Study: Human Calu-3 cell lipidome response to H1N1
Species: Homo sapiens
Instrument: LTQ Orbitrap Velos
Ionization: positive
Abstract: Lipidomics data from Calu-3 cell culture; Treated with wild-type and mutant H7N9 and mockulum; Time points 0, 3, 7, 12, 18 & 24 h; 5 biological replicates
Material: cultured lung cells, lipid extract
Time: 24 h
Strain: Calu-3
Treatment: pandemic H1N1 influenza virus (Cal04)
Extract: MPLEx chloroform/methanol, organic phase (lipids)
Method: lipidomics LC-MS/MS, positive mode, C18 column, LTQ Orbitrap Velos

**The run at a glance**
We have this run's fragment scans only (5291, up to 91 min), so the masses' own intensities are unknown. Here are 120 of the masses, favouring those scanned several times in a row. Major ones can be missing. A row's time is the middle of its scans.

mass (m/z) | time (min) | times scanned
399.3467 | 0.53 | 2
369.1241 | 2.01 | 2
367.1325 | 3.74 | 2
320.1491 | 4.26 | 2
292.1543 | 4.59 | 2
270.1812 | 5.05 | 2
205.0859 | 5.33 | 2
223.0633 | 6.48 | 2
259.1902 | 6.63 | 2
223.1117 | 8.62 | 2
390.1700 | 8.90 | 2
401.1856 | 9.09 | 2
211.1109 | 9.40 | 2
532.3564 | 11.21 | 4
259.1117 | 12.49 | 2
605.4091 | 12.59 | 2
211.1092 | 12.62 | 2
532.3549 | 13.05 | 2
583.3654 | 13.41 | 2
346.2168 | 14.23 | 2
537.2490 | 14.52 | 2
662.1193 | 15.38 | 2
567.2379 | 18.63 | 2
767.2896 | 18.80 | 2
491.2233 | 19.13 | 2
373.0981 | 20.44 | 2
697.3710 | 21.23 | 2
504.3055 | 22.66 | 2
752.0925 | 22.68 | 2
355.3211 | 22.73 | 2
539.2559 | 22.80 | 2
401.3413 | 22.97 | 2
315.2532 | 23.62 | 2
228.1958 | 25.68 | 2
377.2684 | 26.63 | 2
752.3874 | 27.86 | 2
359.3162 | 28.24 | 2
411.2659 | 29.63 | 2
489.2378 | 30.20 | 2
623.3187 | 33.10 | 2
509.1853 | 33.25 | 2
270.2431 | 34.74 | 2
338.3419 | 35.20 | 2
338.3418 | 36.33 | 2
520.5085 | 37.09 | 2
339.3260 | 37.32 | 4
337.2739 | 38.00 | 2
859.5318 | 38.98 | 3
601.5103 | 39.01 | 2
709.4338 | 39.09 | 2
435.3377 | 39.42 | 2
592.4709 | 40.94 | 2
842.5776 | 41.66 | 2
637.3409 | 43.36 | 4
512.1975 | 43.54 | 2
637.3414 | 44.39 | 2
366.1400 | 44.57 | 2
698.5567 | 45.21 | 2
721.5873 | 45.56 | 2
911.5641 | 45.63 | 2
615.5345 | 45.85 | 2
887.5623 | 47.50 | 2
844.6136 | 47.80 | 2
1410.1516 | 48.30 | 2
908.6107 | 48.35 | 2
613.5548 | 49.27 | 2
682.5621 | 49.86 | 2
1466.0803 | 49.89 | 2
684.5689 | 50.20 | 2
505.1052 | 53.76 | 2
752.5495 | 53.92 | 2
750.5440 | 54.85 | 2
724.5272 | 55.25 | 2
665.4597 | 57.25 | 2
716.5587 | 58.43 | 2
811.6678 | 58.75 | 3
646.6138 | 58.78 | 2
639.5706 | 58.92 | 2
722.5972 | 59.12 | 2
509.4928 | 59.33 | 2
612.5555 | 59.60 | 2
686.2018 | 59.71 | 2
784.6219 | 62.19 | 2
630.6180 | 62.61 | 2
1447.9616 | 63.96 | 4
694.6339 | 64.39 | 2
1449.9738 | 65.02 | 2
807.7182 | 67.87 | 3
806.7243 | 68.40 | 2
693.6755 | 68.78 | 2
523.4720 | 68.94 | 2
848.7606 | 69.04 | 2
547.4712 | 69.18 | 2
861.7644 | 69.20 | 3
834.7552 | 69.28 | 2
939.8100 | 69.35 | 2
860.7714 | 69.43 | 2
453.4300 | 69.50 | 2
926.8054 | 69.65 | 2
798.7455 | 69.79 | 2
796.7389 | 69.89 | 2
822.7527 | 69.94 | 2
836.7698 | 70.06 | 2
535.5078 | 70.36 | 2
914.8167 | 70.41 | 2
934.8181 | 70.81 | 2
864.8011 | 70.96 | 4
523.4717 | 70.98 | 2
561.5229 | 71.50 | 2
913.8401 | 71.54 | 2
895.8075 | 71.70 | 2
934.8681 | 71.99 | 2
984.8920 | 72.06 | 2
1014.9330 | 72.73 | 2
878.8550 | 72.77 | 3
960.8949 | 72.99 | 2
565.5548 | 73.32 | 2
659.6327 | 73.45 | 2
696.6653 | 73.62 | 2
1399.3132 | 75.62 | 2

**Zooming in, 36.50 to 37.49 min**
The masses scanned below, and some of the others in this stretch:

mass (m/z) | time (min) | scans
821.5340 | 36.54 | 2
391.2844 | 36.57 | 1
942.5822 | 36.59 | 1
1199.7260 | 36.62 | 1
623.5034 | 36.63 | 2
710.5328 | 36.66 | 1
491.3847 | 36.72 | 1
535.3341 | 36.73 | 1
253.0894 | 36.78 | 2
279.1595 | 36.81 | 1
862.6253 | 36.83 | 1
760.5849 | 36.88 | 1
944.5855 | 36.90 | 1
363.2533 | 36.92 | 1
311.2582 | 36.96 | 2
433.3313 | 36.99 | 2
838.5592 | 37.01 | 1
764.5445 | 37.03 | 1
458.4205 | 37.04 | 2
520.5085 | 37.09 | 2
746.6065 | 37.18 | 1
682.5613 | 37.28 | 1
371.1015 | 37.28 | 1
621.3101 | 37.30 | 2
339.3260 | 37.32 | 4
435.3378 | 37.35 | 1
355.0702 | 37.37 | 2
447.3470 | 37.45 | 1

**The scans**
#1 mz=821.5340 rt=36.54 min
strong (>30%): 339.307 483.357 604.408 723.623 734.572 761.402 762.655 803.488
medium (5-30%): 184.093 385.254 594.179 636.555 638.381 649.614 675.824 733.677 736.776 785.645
Best ion formula, uncertain: C46H78O10P+. This scan alone may not settle the call.

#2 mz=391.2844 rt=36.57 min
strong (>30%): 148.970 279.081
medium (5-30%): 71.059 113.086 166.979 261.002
Best ion formula, uncertain: C24H39O4+. Some main peaks are unassigned, so the spectrum may be mixed.

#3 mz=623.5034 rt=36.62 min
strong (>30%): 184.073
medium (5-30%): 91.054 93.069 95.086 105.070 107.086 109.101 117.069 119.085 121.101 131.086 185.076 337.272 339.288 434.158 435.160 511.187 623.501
By mass alone: 121.101 C9H13+, 119.085 C9H11+, 109.101 C8H13+, 95.086 C7H11+, 91.054 C7H7+. Ranked ion formulas (unconfirmed): C41H67O4+, score 0.61. If right, neutral C41H66O4, [M+H]+. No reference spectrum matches.

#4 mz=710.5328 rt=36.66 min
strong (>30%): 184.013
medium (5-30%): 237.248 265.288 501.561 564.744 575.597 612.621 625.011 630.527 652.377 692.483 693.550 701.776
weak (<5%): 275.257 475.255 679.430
Ranked ion formulas (unconfirmed): C37H77NO9P+, score 0.10. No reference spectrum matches.

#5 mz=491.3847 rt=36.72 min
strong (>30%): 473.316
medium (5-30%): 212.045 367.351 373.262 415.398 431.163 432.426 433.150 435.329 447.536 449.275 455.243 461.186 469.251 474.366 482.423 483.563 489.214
Best ion formula, uncertain: C29H51N2O4+. This scan alone may not settle the call. Some main peaks are unassigned, so the spectrum may be mixed.

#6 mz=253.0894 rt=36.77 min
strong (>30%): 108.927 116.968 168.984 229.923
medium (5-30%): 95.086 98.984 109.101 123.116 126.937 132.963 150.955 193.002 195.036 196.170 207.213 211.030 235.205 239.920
By mass alone: 123.116 C9H15+, 109.101 C8H13+, 95.086 C7H11+. No formula scored well. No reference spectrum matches.

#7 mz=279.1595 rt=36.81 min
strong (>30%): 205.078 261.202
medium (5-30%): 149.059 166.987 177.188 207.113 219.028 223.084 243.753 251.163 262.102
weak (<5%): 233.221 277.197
Best ion formula, uncertain: C16H23O4+. This scan alone may not settle the call. Some main peaks are unassigned, so the spectrum may be mixed.

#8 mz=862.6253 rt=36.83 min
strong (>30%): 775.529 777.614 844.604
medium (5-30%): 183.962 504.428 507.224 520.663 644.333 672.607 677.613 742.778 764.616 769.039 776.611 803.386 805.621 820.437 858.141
Best ion formula, uncertain: C46H88NO13+.

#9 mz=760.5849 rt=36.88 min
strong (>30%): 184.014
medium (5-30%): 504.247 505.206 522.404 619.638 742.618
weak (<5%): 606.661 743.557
Best ion formula, uncertain: C42H83NO8P+. This scan alone may not settle the call.

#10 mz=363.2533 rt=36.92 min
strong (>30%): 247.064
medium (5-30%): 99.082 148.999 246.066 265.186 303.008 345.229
The ion is C22H35O4+. This scan alone may not settle the call. Some main peaks are unassigned, so the spectrum may be mixed.

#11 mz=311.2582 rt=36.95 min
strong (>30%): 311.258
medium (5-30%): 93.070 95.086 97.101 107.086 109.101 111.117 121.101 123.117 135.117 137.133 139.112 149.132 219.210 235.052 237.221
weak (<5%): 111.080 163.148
Peaks explained: 135.117 C10H15+, 121.101 C9H13+, 97.101 C7H13+, 95.086 C7H11+. The ion is C19H35O3+.

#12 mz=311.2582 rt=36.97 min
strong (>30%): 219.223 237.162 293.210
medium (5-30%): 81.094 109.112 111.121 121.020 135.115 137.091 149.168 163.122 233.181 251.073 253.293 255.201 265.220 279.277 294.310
The ion is C19H35O3+. This scan alone may not settle the call. Some main peaks are unassigned, so the spectrum may be mixed.

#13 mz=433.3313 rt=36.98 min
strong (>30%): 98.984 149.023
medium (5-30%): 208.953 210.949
Best ion formula, uncertain: C27H45O4+. Some main peaks are unassigned, so the spectrum may be mixed.

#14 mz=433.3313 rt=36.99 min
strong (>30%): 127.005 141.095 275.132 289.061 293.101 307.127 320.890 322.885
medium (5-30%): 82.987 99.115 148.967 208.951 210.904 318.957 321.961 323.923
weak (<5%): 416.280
Best ion formula, uncertain: C27H45O4+. Some main peaks are unassigned, so the spectrum may be mixed.

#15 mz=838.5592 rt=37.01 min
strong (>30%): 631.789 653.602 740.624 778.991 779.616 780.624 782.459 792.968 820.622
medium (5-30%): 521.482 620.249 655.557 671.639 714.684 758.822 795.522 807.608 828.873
Best ion formula, uncertain: C46H81NO10P+. This scan alone may not settle the call. Some main peaks are unassigned, so the spectrum may be mixed.

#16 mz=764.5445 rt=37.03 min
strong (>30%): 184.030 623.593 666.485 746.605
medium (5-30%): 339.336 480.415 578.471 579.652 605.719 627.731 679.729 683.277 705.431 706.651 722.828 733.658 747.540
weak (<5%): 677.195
Best ion formula, uncertain: C40H79NO10P+. Some main peaks are unassigned, so the spectrum may be mixed.

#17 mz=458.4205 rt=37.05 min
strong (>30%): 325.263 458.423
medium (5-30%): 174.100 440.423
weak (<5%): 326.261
The ion is C27H56NO4+. This scan alone may not settle the call. Some main peaks are unassigned, so the spectrum may be mixed.

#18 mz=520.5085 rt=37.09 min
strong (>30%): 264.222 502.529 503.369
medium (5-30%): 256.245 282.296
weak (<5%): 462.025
The ion is C34H66NO2+. This scan alone may not settle the call. Some main peaks are unassigned, so the spectrum may be mixed.

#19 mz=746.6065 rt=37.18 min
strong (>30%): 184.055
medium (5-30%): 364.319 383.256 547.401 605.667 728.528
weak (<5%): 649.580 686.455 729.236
Best ion formula, uncertain: C42H85NO7P+. This scan alone may not settle the call. Some main peaks are unassigned, so the spectrum may be mixed.

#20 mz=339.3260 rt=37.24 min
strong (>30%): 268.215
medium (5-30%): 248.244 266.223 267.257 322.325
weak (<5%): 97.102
The ion is C22H43O2+. This scan alone may not settle the call. Some main peaks are unassigned, so the spectrum may be mixed.

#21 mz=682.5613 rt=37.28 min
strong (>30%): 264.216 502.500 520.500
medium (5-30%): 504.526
Precursor loses C6H12O6 to 502.500. Tentatively the lipid HexCer 34:1;O2 (C40H77NO8, [M+H-H2O]+). This scan alone may not settle the call.

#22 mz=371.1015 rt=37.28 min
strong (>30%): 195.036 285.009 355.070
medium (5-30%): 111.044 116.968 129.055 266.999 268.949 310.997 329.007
Reads as siloxane background ion.

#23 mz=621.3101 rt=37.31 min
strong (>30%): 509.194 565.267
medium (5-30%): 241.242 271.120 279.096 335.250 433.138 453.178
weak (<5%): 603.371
The ion is C33H51O7P2+. This scan alone may not settle the call.

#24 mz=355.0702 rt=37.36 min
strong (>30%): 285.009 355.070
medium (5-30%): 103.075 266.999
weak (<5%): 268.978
Reads as siloxane background ion.

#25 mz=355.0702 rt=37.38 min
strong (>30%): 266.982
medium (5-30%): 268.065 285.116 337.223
Reads as inorganic or metal-containing ion.

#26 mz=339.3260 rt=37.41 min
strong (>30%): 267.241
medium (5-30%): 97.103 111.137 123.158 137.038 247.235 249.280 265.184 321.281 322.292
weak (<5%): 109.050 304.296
The ion is C22H43O2+. This scan alone may not settle the call. Some main peaks are unassigned, so the spectrum may be mixed.

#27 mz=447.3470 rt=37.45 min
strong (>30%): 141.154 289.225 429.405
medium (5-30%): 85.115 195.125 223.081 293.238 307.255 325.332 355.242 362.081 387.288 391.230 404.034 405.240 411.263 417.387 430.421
The ion is C28H47O4+. This scan alone may not settle the call. Some main peaks are unassigned, so the spectrum may be mixed.

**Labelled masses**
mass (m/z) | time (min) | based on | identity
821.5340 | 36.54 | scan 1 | tentatively C46H78O10P+
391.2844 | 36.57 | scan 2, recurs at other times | tentatively C24H39O4+ (the spectrum may be mixed) (perhaps background, or a peak's tail)
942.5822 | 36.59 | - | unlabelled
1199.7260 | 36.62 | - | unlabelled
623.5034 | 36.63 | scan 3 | unlabelled
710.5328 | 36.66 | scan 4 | unlabelled
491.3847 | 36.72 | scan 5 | tentatively C29H51N2O4+ (the spectrum may be mixed)
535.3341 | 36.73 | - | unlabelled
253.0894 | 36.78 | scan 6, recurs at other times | unlabelled (perhaps background, or a peak's tail)
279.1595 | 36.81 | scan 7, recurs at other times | tentatively C16H23O4+ (the spectrum may be mixed) (perhaps background, or a peak's tail)
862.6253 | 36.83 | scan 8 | tentatively C46H88NO13+
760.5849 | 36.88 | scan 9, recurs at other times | tentatively C42H83NO8P+ (perhaps background, or a peak's tail)
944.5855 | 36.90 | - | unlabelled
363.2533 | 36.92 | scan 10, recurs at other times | probably C22H35O4+ (the spectrum may be mixed) (perhaps background, or a peak's tail)
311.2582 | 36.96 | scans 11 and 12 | C19H35O3+
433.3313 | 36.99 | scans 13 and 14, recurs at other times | tentatively C27H45O4+ (the spectrum may be mixed) (perhaps background, or a peak's tail)
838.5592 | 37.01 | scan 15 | tentatively C46H81NO10P+ (the spectrum may be mixed)
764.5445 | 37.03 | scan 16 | tentatively C40H79NO10P+ (the spectrum may be mixed)
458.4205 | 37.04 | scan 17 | probably C27H56NO4+ (the spectrum may be mixed)
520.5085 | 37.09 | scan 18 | probably C34H66NO2+ (the spectrum may be mixed)
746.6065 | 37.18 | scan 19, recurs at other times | tentatively C42H85NO7P+ (the spectrum may be mixed) (perhaps background, or a peak's tail)
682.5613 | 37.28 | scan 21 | tentatively HexCer 34:1;O2, C40H77NO8 [M+H-H2O]+
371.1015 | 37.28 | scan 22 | probably a siloxane background ion
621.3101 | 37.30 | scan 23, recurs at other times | probably C33H51O7P2+ (perhaps background, or a peak's tail)
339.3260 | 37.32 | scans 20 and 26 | probably C22H43O2+ (the spectrum may be mixed)
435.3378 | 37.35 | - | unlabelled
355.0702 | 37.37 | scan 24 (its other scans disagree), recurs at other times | probably a siloxane background ion (perhaps background, or a peak's tail)
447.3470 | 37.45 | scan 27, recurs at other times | probably C28H47O4+ (the spectrum may be mixed) (perhaps background, or a peak's tail)